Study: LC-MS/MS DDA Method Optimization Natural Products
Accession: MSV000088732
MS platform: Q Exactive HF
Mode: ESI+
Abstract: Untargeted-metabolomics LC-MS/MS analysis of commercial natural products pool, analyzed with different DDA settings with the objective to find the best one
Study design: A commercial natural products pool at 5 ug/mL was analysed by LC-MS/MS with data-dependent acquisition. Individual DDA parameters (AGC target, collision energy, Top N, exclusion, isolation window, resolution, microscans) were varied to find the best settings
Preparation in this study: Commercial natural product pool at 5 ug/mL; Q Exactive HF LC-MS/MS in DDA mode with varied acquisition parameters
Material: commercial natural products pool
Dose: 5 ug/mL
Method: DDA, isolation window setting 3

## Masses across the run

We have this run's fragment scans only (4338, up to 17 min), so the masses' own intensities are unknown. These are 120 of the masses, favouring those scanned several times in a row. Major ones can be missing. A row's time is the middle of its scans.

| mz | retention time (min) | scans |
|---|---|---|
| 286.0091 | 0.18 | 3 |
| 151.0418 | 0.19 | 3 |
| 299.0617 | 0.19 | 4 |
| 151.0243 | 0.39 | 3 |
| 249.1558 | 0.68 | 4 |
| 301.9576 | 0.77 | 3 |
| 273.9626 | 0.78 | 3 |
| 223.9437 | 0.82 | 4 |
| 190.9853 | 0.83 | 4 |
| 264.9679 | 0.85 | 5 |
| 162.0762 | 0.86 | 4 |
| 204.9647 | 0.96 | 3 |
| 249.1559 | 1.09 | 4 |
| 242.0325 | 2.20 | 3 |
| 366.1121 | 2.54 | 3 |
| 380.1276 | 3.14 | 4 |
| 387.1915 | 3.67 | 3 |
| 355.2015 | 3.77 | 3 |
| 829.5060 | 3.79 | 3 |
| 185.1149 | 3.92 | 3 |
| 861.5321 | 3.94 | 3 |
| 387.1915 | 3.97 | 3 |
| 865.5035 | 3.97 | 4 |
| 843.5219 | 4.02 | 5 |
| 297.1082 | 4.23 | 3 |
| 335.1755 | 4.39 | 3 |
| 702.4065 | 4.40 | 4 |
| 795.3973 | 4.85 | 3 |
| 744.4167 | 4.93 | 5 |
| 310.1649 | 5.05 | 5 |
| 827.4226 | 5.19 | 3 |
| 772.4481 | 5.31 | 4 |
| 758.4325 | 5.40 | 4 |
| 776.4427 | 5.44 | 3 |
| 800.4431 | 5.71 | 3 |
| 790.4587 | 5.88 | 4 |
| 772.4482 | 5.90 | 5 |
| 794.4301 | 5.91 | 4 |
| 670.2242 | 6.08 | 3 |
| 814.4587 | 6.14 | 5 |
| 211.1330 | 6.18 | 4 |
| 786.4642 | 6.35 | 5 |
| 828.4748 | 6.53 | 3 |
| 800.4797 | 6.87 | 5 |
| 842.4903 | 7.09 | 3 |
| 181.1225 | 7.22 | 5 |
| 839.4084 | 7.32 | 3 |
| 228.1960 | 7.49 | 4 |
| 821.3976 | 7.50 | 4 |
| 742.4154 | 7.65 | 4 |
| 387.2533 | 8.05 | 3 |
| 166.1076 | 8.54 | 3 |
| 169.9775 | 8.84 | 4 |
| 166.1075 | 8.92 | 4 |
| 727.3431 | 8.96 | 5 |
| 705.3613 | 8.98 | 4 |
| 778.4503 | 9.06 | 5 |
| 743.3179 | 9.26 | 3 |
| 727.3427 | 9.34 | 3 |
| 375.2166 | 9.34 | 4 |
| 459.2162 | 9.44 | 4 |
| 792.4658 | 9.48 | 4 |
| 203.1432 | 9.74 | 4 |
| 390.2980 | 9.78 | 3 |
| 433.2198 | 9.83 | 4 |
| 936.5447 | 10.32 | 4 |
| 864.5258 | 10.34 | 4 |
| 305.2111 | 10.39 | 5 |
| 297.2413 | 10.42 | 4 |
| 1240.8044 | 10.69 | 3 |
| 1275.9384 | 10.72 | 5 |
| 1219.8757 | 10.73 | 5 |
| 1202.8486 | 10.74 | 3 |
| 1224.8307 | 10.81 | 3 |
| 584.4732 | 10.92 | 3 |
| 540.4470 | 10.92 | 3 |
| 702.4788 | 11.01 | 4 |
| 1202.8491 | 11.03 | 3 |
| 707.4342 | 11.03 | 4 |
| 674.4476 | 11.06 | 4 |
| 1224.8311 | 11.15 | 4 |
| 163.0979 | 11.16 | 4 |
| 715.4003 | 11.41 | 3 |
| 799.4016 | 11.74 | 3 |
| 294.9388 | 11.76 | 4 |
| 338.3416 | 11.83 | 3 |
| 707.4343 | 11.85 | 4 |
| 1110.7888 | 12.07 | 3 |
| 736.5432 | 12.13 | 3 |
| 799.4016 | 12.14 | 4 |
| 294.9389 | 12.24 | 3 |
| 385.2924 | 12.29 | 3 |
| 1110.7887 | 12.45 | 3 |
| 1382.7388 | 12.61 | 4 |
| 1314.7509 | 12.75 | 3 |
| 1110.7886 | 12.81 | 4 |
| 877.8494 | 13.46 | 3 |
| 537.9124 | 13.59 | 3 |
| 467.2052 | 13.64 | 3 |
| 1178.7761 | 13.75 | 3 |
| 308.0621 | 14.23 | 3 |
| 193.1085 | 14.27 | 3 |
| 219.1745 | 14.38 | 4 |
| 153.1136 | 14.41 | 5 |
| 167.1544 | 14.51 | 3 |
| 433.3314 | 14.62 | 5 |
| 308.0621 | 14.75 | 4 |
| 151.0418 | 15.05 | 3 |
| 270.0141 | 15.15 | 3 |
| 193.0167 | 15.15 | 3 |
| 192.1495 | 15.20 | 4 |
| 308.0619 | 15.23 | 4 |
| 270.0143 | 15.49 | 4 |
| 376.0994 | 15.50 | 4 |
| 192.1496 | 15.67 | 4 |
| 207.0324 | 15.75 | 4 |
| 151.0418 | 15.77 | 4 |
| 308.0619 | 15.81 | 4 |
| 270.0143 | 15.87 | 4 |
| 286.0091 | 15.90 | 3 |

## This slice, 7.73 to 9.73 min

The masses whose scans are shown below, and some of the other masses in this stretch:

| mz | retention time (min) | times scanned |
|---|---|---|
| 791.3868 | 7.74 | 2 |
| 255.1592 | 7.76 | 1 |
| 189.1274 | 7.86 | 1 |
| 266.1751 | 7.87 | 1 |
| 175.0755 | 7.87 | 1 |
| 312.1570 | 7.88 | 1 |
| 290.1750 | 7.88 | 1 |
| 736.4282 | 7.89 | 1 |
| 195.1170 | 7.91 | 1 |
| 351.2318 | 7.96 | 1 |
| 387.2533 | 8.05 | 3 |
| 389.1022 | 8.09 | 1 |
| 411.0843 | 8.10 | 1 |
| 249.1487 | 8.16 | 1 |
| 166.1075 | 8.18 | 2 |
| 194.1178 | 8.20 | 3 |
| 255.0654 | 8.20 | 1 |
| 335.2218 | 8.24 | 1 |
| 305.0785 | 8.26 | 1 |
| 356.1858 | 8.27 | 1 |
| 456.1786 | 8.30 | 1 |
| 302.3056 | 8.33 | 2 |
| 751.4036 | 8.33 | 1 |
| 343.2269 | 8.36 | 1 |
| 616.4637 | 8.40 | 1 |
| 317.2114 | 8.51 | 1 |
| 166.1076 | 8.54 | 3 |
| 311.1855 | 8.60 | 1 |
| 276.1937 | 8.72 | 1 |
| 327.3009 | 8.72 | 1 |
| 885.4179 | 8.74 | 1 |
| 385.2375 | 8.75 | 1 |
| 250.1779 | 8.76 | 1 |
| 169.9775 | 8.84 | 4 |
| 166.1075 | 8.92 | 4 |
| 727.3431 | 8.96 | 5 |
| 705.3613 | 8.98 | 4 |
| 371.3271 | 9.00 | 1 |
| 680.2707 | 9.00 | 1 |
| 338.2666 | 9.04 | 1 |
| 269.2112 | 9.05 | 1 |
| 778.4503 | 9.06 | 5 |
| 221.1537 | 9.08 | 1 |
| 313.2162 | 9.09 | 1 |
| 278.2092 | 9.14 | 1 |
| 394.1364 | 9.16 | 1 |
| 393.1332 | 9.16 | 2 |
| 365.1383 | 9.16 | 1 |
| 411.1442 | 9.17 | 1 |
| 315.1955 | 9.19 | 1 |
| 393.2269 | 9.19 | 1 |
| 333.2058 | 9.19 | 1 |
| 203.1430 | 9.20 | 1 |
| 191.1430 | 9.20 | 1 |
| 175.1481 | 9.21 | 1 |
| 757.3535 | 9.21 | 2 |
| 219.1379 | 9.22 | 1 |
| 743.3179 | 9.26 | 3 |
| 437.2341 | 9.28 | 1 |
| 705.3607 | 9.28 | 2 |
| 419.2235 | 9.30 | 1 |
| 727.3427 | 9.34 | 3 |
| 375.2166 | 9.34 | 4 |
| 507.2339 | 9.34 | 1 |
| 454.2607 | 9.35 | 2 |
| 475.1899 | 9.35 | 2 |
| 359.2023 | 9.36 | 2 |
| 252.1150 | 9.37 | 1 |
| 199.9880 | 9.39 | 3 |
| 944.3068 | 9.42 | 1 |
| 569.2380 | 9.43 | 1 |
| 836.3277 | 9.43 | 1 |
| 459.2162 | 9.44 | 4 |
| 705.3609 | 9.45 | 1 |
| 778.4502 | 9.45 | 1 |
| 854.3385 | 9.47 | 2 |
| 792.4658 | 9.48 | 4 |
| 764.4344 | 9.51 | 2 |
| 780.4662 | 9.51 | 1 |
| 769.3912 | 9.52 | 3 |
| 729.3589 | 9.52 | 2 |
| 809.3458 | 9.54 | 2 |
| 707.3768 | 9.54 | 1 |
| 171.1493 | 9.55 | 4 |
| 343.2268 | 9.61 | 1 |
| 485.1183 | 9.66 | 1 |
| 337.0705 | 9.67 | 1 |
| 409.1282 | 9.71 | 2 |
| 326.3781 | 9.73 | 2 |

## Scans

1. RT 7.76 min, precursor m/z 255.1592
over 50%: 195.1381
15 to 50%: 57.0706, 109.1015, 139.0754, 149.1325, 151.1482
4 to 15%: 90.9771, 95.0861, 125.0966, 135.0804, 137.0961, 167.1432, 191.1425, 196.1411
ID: The ion is C14H23O4+. Estimated probability 0.99.
Peak formulas, by exact mass: 57.0706 C4H9+; 95.0861 C7H11+; 109.1015 C8H13+; 125.0966 C8H13O+; 135.0804 C9H11O+; 137.0961 C9H13O+; 139.0754 C8H11O2+; 149.1325 C11H17+; 151.1482 C11H19+; 167.1432 C11H19O+ (loss of C3H4O3); 191.1425 C13H19O+ (loss of CH2O2 + H2O); 195.1381 C12H19O2+ (loss of C2H4O2)

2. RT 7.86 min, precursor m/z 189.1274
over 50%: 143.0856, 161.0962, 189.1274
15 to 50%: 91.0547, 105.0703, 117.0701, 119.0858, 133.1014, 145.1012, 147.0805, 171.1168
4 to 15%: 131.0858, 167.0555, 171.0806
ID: The ion is C13H17O+. Estimated probability 1.00.
Peak formulas, by exact mass: 91.0547 C7H7+ (loss of C6H10O); 105.0703 C8H9+ (loss of C5H8O); 117.0701 C9H9+ (loss of C4H8O); 119.0858 C9H11+ (loss of C4H6O); 131.0858 C10H11+ (loss of C3H6O); 133.1014 C10H13+ (loss of C3H4O); 143.0856 C11H11+ (loss of C2H6O); 145.1012 C11H13+ (loss of C2H4O); 147.0805 C10H11O+ (loss of C3H6); 161.0962 C11H13O+ (loss of C2H4); 171.1168 C13H15+ (loss of H2O); 189.1274 C13H17O+ precursor

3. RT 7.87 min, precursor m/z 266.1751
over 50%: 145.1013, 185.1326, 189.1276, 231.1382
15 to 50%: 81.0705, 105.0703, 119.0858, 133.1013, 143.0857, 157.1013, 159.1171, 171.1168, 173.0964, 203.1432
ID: Likely formula C15H20O3 ([M+NH4]+, ion C15H24NO3+). Estimated probability 0.99.
Structure candidates for C15H20O3 [M+NH4]+, most likely first: 0.26 parthenolide, C=C1C(=O)OC2C1CCC(C)=CCCC1(C)OC21; 0.04 C=C1C(=O)OC2CC(C)C(CCC(C)=O)=CCC12; 0.70 something else
Peak formulas, by exact mass: 81.0705 C6H9+; 105.0703 C8H9+; 119.0858 C9H11+; 133.1013 C10H13+; 143.0857 C11H11+; 145.1013 C11H13+; 157.1013 C12H13+; 159.1171 C12H15+; 171.1168 C13H15+; 173.0964 C12H13O+; 185.1326 C14H17+; 189.1276 C13H17O+ (loss of C2H7NO2); 203.1432 C14H19O+ (loss of CH5NO2); 231.1382 C15H19O2+ (loss of H2O + NH3)

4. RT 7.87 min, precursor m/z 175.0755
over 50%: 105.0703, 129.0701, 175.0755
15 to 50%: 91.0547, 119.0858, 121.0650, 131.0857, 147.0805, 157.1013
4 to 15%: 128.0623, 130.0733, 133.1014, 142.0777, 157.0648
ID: The ion is C11H11O2+. Estimated probability 1.00.
Peak formulas, by exact mass: 91.0547 C7H7+ (loss of C4H4O2); 105.0703 C8H9+ (loss of C3H2O2); 119.0858 C9H11+ (loss of C2O2); 121.0650 C8H9O+ (loss of C3H2O); 129.0701 C10H9+ (loss of CH2O2); 131.0857 C10H11+ (loss of CO2); 147.0805 C10H11O+ (loss of CO); 157.0648 C11H9O+ (loss of H2O); 175.0755 C11H11O2+ precursor

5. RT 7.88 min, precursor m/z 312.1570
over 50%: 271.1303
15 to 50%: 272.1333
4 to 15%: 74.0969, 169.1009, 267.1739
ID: Likely formula C17H23NO3 ([M+Na]+, ion C17H23NNaO3+). This ion alone may not settle the call. Estimated probability 0.77.
Peak formulas, by exact mass: 74.0969 C4H12N+; 169.1009 C13H13+; 271.1303 C15H20NaO3+ (loss of C2H3N)

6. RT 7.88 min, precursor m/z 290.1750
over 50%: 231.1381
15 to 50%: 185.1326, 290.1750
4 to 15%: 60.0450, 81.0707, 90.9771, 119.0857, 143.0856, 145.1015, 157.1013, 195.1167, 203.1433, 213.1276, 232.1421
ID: Comes out with scan 5, and together they fit one molecule, C17H23NO3, as [M+Na]+ there and [M+H]+ here. The ion is then C17H24NO3+.
Peak formulas, by exact mass: 60.0450 C2H6NO+; 81.0707 C6H9+; 119.0857 C9H11+; 143.0856 C11H11+; 145.1015 C11H13+; 157.1013 C12H13+; 185.1326 C14H17+; 195.1167 C15H15+; 203.1433 C14H19O+ (loss of C3H5NO2); 213.1276 C15H17O+ (loss of C2H7NO2); 231.1381 C15H19O2+ (loss of C2H5NO); 290.1750 C17H24NO3+ precursor

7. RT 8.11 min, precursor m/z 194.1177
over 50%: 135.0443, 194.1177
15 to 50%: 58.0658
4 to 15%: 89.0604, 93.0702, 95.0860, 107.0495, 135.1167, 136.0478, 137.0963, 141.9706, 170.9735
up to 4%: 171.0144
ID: The ion is C11H16NO2+. Estimated probability 1.00.
Peak formulas, by exact mass: 58.0658 C3H8N+; 93.0702 C7H9+; 95.0860 C7H11+ (loss of C4H5NO2); 107.0495 C7H7O+ (loss of C4H9NO); 135.0443 C8H7O2+ (loss of C3H9N); 135.1167 C10H15+ (loss of CHNO2); 137.0963 C9H13O+ (loss of C2H3NO); 194.1177 C11H16NO2+ precursor

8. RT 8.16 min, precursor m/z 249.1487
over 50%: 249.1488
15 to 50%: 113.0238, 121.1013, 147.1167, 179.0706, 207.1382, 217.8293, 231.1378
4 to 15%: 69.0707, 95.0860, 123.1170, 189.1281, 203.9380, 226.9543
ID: The ion is C15H21O3+. Estimated probability 1.00.
Peak formulas, by exact mass: 69.0707 C5H9+; 95.0860 C7H11+; 113.0238 C5H5O3+; 121.1013 C9H13+; 123.1170 C9H15+; 147.1167 C11H15+; 179.0706 C10H11O3+ (loss of C5H10); 189.1281 C13H17O+ (loss of C2H4O2); 207.1382 C13H19O2+ (loss of C2H2O); 231.1378 C15H19O2+ (loss of H2O); 249.1488 C15H21O3+ precursor

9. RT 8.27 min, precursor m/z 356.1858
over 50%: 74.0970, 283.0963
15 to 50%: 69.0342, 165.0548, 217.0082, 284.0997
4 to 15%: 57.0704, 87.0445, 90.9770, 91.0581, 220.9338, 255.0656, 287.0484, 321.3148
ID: The ion is C21H26NO4+. Estimated probability 0.98.
Peak formulas, by exact mass: 57.0704 C4H9+; 69.0342 C4H5O+; 74.0970 C4H12N+; 87.0445 C4H7O2+; 165.0548 C9H9O3+; 255.0656 C15H11O4+; 283.0963 C17H15O4+ (loss of C4H11N)

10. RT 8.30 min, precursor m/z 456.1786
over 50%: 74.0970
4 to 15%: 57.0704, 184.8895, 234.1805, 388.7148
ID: Low-mass fragments fit 74.0970 C4H12N+, 57.0704 C4H9+.

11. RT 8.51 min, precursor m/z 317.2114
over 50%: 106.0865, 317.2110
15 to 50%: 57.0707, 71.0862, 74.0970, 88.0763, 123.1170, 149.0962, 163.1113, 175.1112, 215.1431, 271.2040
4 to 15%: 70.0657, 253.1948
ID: Losses from the precursor: CH2O2 + H2O to 253.1948. Low-mass fragments fit 149.0962 C10H13O+, 123.1170 C9H15+, 106.0865 C4H12NO2+, 88.0763 C4H10NO+, 74.0970 C4H12N+, 70.0657 C4H8N+.

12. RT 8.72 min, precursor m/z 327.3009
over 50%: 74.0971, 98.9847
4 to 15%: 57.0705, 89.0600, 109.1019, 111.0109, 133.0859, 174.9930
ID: The ion is C19H39N2O2+. Estimated probability 0.99.
Peak formulas, by exact mass: 57.0705 C4H9+; 74.0971 C4H12N+; 109.1019 C8H13+

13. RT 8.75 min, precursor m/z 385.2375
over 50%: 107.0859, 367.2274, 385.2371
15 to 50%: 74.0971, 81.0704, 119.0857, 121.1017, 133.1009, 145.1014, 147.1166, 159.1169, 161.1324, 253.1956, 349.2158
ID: Likely formula C24H32O4 ([M+H]+, ion C24H33O4+). Estimated probability 0.93. Class: Steroids and steroid derivatives.
Structure candidates, most likely first: 0.28 Resibufogenin, CC12CCC(O)CC1CCC1C2CCC2(C)C(c3ccc(=O)oc3)CC3OC312 as [M+H]+; 0.06 CC12CCC(O)CC1CCC1C2CCC2(C)C(C34C=CC(=O)OC3O4)CCC12O as [M+H-H2O]+; 0.06 CC12CCC(O)CC1CCC1C2CCC2(C)C(O)(c3ccc(=O)oc3)CCC12O as [M+H-H2O]+; 0.04 CC1CC2C(CCC3CC(O)CCC32C)C23OC2CC(c2ccc(=O)oc2)C13 as [M+H]+; 0.56 something else
Peak formulas, by exact mass: 81.0704 C6H9+; 107.0859 C8H11+; 119.0857 C9H11+; 121.1017 C9H13+; 133.1009 C10H13+; 145.1014 C11H13+; 147.1166 C11H15+; 159.1169 C12H15+; 161.1324 C12H17+; 253.1956 C19H25+; 367.2274 C24H31O3+ (loss of H2O); 385.2371 C24H33O4+ precursor

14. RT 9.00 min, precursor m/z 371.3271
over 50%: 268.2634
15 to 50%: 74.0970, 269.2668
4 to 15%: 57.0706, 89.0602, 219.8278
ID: The ion is C21H43N2O3+. Estimated probability 1.00.
Peak formulas, by exact mass: 57.0706 C4H9+; 74.0970 C4H12N+; 268.2634 C17H34NO+

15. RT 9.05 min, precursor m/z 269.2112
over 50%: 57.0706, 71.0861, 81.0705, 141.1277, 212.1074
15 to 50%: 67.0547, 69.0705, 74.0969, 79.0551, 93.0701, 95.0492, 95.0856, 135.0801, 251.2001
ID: The ion is C16H29O3+. Estimated probability 0.94.
Peak formulas, by exact mass: 57.0706 C4H9+; 67.0547 C5H7+; 69.0705 C5H9+; 71.0861 C5H11+; 79.0551 C6H7+; 81.0705 C6H9+; 93.0701 C7H9+; 95.0492 C6H7O+; 95.0856 C7H11+; 135.0801 C9H11O+; 141.1277 C9H17O+; 251.2001 C16H27O2+ (loss of H2O)

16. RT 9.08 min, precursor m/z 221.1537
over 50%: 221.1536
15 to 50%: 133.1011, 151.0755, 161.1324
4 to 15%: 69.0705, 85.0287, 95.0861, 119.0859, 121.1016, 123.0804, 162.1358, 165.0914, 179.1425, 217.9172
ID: The ion is C14H21O2+. Estimated probability 1.00.
Peak formulas, by exact mass: 69.0705 C5H9+; 85.0287 C4H5O2+; 95.0861 C7H11+; 119.0859 C9H11+; 121.1016 C9H13+; 123.0804 C8H11O+ (loss of C6H10O); 133.1011 C10H13+ (loss of C4H8O2); 151.0755 C9H11O2+ (loss of C5H10); 161.1324 C12H17+ (loss of C2H4O2); 165.0914 C10H13O2+ (loss of C4H8); 179.1425 C12H19O+ (loss of C2H2O); 221.1536 C14H21O2+ precursor

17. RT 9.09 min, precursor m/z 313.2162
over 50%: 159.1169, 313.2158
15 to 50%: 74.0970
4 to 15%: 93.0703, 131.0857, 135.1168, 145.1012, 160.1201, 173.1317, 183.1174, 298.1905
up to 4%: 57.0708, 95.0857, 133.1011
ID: The ion is C21H29O2+. Estimated probability 1.00.
Peak formulas, by exact mass: 57.0708 C4H9+; 93.0703 C7H9+; 95.0857 C7H11+; 131.0857 C10H11+; 133.1011 C10H13+; 135.1168 C10H15+; 145.1012 C11H13+; 159.1169 C12H15+; 183.1174 C14H15+; 313.2158 C21H29O2+ precursor

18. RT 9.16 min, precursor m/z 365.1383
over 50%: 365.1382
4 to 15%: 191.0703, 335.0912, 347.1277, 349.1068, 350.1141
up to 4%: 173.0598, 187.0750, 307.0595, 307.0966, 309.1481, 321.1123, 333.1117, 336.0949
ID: The ion is C22H21O5+. Estimated probability 1.00. Class: Isoflavonoids. Possibly formed in the source.
Peak formulas, by exact mass: 173.0598 C11H9O2+; 187.0750 C12H11O2+; 191.0703 C11H11O3+; 307.0966 C19H15O4+ (loss of C3H6O); 309.1481 C20H21O3+ (loss of C2O2); 321.1123 C20H17O4+ (loss of C2H4O); 335.0912 C20H15O5+ (loss of C2H6); 347.1277 C22H19O4+ (loss of H2O); 349.1068 C21H17O5+ (loss of CH4); 365.1382 C22H21O5+ precursor

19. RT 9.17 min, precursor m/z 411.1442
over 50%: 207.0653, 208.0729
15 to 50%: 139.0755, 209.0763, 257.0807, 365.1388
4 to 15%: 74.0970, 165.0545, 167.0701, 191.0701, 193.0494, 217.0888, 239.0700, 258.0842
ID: Likely formula C23H22O7 ([M+H]+, ion C23H23O7+). Estimated probability 0.99. Class: Isoflavonoids.
Peak formulas, by exact mass: 139.0755 C8H11O2+; 165.0545 C9H9O3+; 167.0701 C9H11O3+; 191.0701 C11H11O3+; 193.0494 C10H9O4+; 207.0653 C11H11O4+; 208.0729 C11H12O4+•; 239.0700 C15H11O3+; 257.0807 C15H13O4+; 365.1388 C22H21O5+ (loss of CH2O2)

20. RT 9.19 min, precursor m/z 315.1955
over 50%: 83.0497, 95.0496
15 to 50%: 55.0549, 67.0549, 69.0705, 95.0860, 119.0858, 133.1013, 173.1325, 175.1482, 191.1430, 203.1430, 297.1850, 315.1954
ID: The ion is C20H27O3+. Estimated probability 0.99.
Peak formulas, by exact mass: 55.0549 C4H7+; 67.0549 C5H7+; 69.0705 C5H9+; 83.0497 C5H7O+; 95.0496 C6H7O+; 95.0860 C7H11+; 119.0858 C9H11+; 133.1013 C10H13+; 173.1325 C13H17+; 175.1482 C13H19+; 191.1430 C13H19O+; 203.1430 C14H19O+; 297.1850 C20H25O2+ (loss of H2O); 315.1954 C20H27O3+ precursor

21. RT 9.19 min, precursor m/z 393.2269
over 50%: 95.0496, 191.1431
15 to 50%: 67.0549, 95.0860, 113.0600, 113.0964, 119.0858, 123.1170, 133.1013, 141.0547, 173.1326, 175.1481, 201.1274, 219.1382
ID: C22H34O7, seen as [M+H-H2O]+. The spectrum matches Forskolin, C=CC1(C)CC(=O)C2(O)C(C)(O1)C(OC(C)=O)C(O)C1C(C)(C)CCC(O)C12C (MSI level 2). Isomers are not excluded. Class: Lipids and lipid-like molecules / Prenol lipids.
Peak formulas, by exact mass: 67.0549 C5H7+; 95.0496 C6H7O+; 95.0860 C7H11+; 113.0600 C6H9O2+; 113.0964 C7H13O+; 119.0858 C9H11+; 123.1170 C9H15+; 133.1013 C10H13+; 141.0547 C7H9O3+; 173.1326 C13H17+; 175.1481 C13H19+; 191.1431 C13H19O+; 201.1274 C14H17O+; 219.1382 C14H19O2+

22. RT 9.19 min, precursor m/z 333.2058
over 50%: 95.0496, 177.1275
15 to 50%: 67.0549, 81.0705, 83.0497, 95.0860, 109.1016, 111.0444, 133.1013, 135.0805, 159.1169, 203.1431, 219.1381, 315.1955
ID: The ion is C20H29O4+. Estimated probability 0.99.
Peak formulas, by exact mass: 67.0549 C5H7+; 81.0705 C6H9+; 83.0497 C5H7O+; 95.0496 C6H7O+; 95.0860 C7H11+; 109.1016 C8H13+; 111.0444 C6H7O2+; 133.1013 C10H13+; 135.0805 C9H11O+; 159.1169 C12H15+; 177.1275 C12H17O+; 203.1431 C14H19O+; 219.1381 C14H19O2+; 315.1955 C20H27O3+ (loss of H2O)

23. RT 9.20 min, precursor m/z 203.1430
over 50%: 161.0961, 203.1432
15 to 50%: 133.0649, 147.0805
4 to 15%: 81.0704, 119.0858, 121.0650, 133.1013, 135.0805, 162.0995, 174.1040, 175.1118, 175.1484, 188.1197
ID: The ion is C14H19O+. Estimated probability 0.98.
Peak formulas, by exact mass: 81.0704 C6H9+; 119.0858 C9H11+ (loss of C5H8O); 121.0650 C8H9O+ (loss of C6H10); 133.0649 C9H9O+ (loss of C5H10); 133.1013 C10H13+ (loss of C4H6O); 135.0805 C9H11O+ (loss of C5H8); 147.0805 C10H11O+ (loss of C4H8); 161.0961 C11H13O+ (loss of C3H6); 174.1040 C12H14O+•; 175.1118 C12H15O+ (loss of C2H4); 175.1484 C13H19+ (loss of CO); 188.1197 C13H16O+•; 203.1432 C14H19O+ precursor

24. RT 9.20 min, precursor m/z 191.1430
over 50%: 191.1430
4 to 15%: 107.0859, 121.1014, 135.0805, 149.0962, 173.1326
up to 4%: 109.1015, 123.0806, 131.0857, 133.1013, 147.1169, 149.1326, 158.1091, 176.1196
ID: The ion is C13H19O+. Estimated probability 1.00.
Peak formulas, by exact mass: 107.0859 C8H11+ (loss of C5H8O); 109.1015 C8H13+ (loss of C5H6O); 121.1014 C9H13+ (loss of C4H6O); 123.0806 C8H11O+ (loss of C5H8); 131.0857 C10H11+ (loss of C3H8O); 133.1013 C10H13+ (loss of C3H6O); 135.0805 C9H11O+ (loss of C4H8); 147.1169 C11H15+ (loss of C2H4O); 149.0962 C10H13O+ (loss of C3H6); 149.1326 C11H17+ (loss of C2H2O); 158.1091 C12H14+•; 173.1326 C13H17+ (loss of H2O); 176.1196 C12H16O+•; 191.1430 C13H19O+ precursor

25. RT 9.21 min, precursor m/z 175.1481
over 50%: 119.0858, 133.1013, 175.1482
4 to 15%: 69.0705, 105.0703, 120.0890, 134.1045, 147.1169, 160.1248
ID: The ion is C13H19+. Estimated probability 1.00.
Structure candidates for C13H20O [M+H-H2O]+, most likely first: 0.12 2,5,5-trimethyl-1,3,6,7-tetrahydronaphthalen-2-ol, CC1(O)CC=C2C(=CCCC2(C)C)C1; 0.03 CC1=CC2=CC(O)CC(C)(C)C2CC1 (in silico); 0.85 something else
Peak formulas, by exact mass: 69.0705 C5H9+; 105.0703 C8H9+ (loss of C5H10); 119.0858 C9H11+ (loss of C4H8); 133.1013 C10H13+ (loss of C3H6); 147.1169 C11H15+ (loss of C2H4); 175.1482 C13H19+ precursor

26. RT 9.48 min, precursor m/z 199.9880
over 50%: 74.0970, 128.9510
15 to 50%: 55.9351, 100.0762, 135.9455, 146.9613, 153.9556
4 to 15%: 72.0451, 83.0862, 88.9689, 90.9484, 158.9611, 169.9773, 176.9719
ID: Likely inorganic or metal-containing ion. Estimated probability 0.80.

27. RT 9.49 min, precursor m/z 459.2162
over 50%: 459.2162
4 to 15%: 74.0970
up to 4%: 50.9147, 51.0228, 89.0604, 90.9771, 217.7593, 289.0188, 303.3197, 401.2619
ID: Low-mass fragments fit 74.0970 C4H12N+, 51.0228 C4H3+. Tentative formulas, best first: C21H35N2O7S+ 0.10.

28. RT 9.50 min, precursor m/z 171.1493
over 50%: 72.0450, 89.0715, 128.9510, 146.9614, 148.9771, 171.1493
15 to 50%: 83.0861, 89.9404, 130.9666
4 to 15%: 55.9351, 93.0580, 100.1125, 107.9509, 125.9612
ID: Likely formula C9H18N2O ([M+H]+, ion C9H19N2O+).

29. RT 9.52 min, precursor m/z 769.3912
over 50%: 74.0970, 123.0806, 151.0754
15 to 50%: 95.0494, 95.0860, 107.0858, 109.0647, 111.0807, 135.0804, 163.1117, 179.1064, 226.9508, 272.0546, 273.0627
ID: Likely formula C41H56N2O12 ([M+H]+, ion C41H57N2O12+). Estimated probability 0.85.
Structure candidates for C41H56N2O12 [M+H]+, most likely first: 0.29 CCN(CC)C(=O)COc1cc2c(O)c3c(O)c(C)c4c(c13)C(=O)C(C)(OC=CC(OC)C(C)C(O)C(C)C(O)C(C)C(O)C(C)C=CC=C(C)C(=O)N2)O4; 0.07 CCCNCc1c2c(O)c3c(O)c(C)c4c(c3c1O)C(=O)C(C)(OC=CC(OC)C(C)C(OC(C)=O)C(C)C(O)C(C)C(O)C(C)C=CC=C(C)C(=O)N2)O4; 0.64 something else
Peak formulas, by exact mass: 74.0970 C4H12N+; 95.0494 C6H7O+; 95.0860 C7H11+; 107.0858 C8H11+; 109.0647 C7H9O+; 111.0807 C7H11O+; 123.0806 C8H11O+; 135.0804 C9H11O+; 151.0754 C9H11O2+; 163.1117 C11H15O+; 179.1064 C11H15O2+; 273.0627 C14H11NO5+•

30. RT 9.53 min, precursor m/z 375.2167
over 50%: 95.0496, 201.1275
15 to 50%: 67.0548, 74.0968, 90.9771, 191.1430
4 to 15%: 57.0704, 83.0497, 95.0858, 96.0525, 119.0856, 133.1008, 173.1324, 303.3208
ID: [M+H-2H2O]+ of C22H34O7; a weak lead is Forskolin, C=CC1(C)CC(=O)C2(O)C(C)(O1)C(OC(C)=O)C(O)C1C(C)(C)CCC(O)C12C or something close to it. Estimated probability 0.69. Class: Prenol lipids.
Structure candidates, most likely first: 0.30 Forskolin, C=CC1(C)CC(=O)C2(O)C(C)(O1)C(OC(C)=O)C(O)C1C(C)(C)CCC(O)C12C as [M+H-2H2O]+; 0.12 Isoforskolin, C=CC1(C)CC(=O)C2(O)C(C)(O1)C(O)C(OC(C)=O)C1C(C)(C)CCC(O)C12C as [M+H-2H2O]+; 0.09 C=CC1(C)CC(=O)C2(O)C(C)(O1)C(OC(C)=O)C=C1C(C)(C)CCC(O)C12C as [M+H-H2O]+; 0.49 something else
Peak formulas, by exact mass: 57.0704 C4H9+; 67.0548 C5H7+; 83.0497 C5H7O+; 95.0496 C6H7O+; 95.0858 C7H11+; 119.0856 C9H11+; 133.1008 C10H13+; 173.1324 C13H17+; 191.1430 C13H19O+; 201.1275 C14H17O+

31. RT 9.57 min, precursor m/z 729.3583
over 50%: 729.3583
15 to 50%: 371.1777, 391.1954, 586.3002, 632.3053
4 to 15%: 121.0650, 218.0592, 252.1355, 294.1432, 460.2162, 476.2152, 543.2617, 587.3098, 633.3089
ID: Likely formula C37H50N6O8 ([M+Na]+, ion C37H50N6NaO8+). Estimated probability 0.82. Class: Peptidomimetics.
Structure candidates for C37H50N6O8 [M+Na]+, most likely first: 0.11 CCCC=CC=CC(=O)NC(Cc1ccccc1)C(=O)NC1COC(=O)C2CCCN2C(=O)C(C)NC(=O)C(C)N(C)C(=O)C2CCCN2C1=O (in silico); 0.89 something else
Peak formulas, by exact mass: 121.0650 C8H9O+; 294.1432 C12H21N3NaO4+; 460.2162 C20H31N5NaO6+; 586.3002 C31H41N5NaO5+; 632.3053 C32H43N5NaO7+ (loss of C5H7NO); 729.3583 C37H50N6NaO8+ precursor

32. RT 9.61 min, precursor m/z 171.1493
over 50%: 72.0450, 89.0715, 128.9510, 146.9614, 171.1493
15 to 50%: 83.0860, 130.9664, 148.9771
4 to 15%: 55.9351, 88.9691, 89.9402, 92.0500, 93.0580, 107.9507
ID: Likely formula C9H18N2O ([M+H]+, ion C9H19N2O+).

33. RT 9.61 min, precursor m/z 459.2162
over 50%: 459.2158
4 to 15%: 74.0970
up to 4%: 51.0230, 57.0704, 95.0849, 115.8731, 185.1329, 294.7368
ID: Low-mass fragments fit 74.0970 C4H12N+, 57.0704 C4H9+, 51.0230 C4H3+. Tentative formulas, best first: C21H35N2O7S+ 0.47.

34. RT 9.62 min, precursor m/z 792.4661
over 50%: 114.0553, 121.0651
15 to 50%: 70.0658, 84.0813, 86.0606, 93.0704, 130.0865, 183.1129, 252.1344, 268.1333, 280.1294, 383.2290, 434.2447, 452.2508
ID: Low-mass fragments fit 130.0865 C6H12NO2+, 121.0651 C8H9O+, 114.0553 C5H8NO2+, 93.0704 C7H9+, 86.0606 C4H8NO+, 84.0813 C5H10N+.

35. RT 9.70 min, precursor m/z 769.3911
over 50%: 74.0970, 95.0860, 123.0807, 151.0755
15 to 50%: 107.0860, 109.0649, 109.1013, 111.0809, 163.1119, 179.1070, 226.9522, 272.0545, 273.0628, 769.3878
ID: Likely formula C41H56N2O12 ([M+H]+, ion C41H57N2O12+). Estimated probability 0.85.
Structure candidates for C41H56N2O12 [M+H]+, most likely first: 0.29 CCN(CC)C(=O)COc1cc2c(O)c3c(O)c(C)c4c(c13)C(=O)C(C)(OC=CC(OC)C(C)C(O)C(C)C(O)C(C)C(O)C(C)C=CC=C(C)C(=O)N2)O4; 0.07 CCCNCc1c2c(O)c3c(O)c(C)c4c(c3c1O)C(=O)C(C)(OC=CC(OC)C(C)C(OC(C)=O)C(C)C(O)C(C)C(O)C(C)C=CC=C(C)C(=O)N2)O4; 0.64 something else
Peak formulas, by exact mass: 74.0970 C4H12N+; 95.0860 C7H11+; 107.0860 C8H11+; 109.0649 C7H9O+; 109.1013 C8H13+; 111.0809 C7H11O+; 123.0807 C8H11O+; 151.0755 C9H11O2+; 163.1119 C11H15O+; 179.1070 C11H15O2+; 273.0628 C14H11NO5+•; 769.3878 C41H57N2O12+ precursor

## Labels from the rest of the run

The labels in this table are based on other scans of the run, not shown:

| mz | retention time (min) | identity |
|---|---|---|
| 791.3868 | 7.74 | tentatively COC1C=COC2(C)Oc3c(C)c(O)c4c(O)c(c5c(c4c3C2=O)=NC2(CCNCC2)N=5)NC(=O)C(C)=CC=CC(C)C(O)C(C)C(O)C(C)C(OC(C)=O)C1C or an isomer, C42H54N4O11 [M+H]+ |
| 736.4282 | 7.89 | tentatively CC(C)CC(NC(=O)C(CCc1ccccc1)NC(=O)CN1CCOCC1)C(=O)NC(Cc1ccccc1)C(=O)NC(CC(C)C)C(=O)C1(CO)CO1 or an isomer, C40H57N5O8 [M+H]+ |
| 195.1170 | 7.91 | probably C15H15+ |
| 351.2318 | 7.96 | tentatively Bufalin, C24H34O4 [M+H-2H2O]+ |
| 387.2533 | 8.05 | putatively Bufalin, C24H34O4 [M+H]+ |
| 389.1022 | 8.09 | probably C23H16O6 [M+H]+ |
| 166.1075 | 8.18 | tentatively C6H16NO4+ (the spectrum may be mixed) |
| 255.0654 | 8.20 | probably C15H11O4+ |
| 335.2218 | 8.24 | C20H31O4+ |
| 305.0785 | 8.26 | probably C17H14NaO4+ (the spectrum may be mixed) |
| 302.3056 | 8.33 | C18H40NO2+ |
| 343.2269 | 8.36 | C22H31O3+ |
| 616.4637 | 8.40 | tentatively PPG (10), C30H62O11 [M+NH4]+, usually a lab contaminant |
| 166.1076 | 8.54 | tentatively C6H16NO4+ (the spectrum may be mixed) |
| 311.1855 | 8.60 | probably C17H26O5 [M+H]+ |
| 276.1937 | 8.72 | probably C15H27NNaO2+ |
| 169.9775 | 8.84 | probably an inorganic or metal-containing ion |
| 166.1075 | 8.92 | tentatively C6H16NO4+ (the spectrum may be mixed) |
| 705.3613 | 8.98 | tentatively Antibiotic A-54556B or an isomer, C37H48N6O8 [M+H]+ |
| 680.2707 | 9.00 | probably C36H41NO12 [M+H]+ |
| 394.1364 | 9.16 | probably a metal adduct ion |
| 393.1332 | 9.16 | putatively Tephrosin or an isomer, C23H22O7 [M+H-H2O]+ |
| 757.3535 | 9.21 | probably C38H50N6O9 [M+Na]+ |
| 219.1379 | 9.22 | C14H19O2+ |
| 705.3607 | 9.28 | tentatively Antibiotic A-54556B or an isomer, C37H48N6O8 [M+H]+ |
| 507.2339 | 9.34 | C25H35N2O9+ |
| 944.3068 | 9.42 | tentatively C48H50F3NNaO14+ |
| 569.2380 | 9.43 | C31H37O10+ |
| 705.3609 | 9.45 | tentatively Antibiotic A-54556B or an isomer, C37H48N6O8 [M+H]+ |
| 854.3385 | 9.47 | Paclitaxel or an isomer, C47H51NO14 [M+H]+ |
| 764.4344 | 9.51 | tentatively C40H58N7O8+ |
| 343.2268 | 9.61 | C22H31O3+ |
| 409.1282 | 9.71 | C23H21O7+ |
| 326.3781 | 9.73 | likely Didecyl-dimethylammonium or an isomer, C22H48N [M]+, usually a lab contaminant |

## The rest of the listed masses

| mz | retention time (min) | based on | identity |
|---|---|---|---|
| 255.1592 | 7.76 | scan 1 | C14H23O4+ |
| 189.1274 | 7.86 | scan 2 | C13H17O+ |
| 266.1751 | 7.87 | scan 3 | probably C15H20O3 [M+NH4]+ |
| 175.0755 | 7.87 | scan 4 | C11H11O2+ |
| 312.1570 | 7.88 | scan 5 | probably C17H23NO3 [M+Na]+ |
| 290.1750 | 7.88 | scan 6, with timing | probably [M+H]+ of the molecule that gives 312.1570 (C17H23NO3) |
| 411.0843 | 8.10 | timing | probably [M+Na]+ of the molecule that gives 389.1022 (C23H16O6) |
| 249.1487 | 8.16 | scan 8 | C15H21O3+ |
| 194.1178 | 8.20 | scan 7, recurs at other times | C11H16NO2+ (perhaps background, or a peak's tail) |
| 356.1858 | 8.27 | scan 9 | C21H26NO4+ |
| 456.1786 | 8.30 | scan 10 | no label |
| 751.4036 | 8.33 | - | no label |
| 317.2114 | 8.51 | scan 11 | no label |
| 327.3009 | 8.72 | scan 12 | C19H39N2O2+ |
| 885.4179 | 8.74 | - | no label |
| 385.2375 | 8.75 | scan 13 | probably C24H32O4 [M+H]+ |
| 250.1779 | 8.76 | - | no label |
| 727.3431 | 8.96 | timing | probably [M+Na]+ of the molecule that gives 705.3613 (tentatively Antibiotic A-54556B or an isomer) |
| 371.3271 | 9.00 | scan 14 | C21H43N2O3+ |
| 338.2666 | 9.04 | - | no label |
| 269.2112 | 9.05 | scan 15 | C16H29O3+ |
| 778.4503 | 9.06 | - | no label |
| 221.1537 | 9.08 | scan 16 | C14H21O2+ |
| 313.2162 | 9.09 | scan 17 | C21H29O2+ |
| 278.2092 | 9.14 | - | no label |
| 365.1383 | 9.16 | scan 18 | C22H21O5+ |
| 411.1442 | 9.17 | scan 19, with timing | probably [M+H]+ of the molecule that gives 393.1332 (putatively Tephrosin or an isomer) |
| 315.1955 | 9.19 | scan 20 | C20H27O3+ |
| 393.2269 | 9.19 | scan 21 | putatively Forskolin, C22H34O7 [M+H-H2O]+ |
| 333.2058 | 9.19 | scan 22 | C20H29O4+ |
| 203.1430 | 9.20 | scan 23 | C14H19O+ |
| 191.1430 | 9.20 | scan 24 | C13H19O+ |
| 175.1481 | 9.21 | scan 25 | C13H19+ |
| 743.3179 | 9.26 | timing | probably [M+K]+ of the molecule that gives 705.3607 (tentatively Antibiotic A-54556B or an isomer) |
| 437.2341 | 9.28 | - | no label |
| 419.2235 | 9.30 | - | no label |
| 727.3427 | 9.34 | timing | probably [M+Na]+ of the molecule that gives 705.3607 (tentatively Antibiotic A-54556B or an isomer) |
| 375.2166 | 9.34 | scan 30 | tentatively Forskolin or an isomer, C22H34O7 [M+H-2H2O]+ |
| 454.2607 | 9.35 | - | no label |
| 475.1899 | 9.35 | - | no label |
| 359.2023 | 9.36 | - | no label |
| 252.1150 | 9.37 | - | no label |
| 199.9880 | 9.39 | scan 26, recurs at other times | probably an inorganic or metal-containing ion (perhaps background, or a peak's tail) |
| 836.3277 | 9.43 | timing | probably [M+H-H2O]+ of the molecule that gives 854.3385 (Paclitaxel or an isomer) |
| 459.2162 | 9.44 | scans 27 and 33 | no label |
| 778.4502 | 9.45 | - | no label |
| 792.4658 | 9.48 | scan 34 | no label |
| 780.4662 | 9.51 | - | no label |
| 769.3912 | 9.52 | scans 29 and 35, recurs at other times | probably C41H56N2O12 [M+H]+ (perhaps background, or a peak's tail) |
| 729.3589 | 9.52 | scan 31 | probably C37H50N6O8 [M+Na]+ |
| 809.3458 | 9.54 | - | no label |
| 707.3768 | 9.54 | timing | probably [M+H]+ of the molecule that gives 729.3589 (C37H50N6O8) |
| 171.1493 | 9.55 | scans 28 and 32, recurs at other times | probably C9H18N2O [M+H]+ (perhaps background, or a peak's tail) |
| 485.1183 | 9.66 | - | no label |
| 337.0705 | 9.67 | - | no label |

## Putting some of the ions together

- At 7.88 min, 2 masses probably come from one molecule, C17H23NO3: 312.1570 [M+Na]+ and 290.1750 [M+H]+.
- At 8.09 min, 2 masses probably come from one molecule, C23H16O6: 389.1022 [M+H]+ and 411.0843 [M+Na]+.
- At 8.98 min, 2 masses probably come from one molecule, tentatively Antibiotic A-54556B or an isomer (C37H48N6O8): 705.3613 [M+H]+ and 727.3431 [M+Na]+.
- At 9.16 min, 2 masses probably come from one molecule, putatively Tephrosin or an isomer (C23H22O7): 393.1332 [M+H-H2O]+ and 411.1442 [M+H]+.
- At 9.28 min, 3 masses probably come from one molecule, tentatively Antibiotic A-54556B or an isomer (C37H48N6O8): 705.3607 [M+H]+, 727.3427 [M+Na]+ and 743.3179 [M+K]+.
- At 9.47 min, 2 masses probably come from one molecule, Paclitaxel or an isomer (C47H51NO14): 854.3385 [M+H]+ and 836.3277 [M+H-H2O]+.
- At 9.52 min, 2 masses probably come from one molecule, C37H50N6O8: 729.3589 [M+Na]+ and 707.3768 [M+H]+.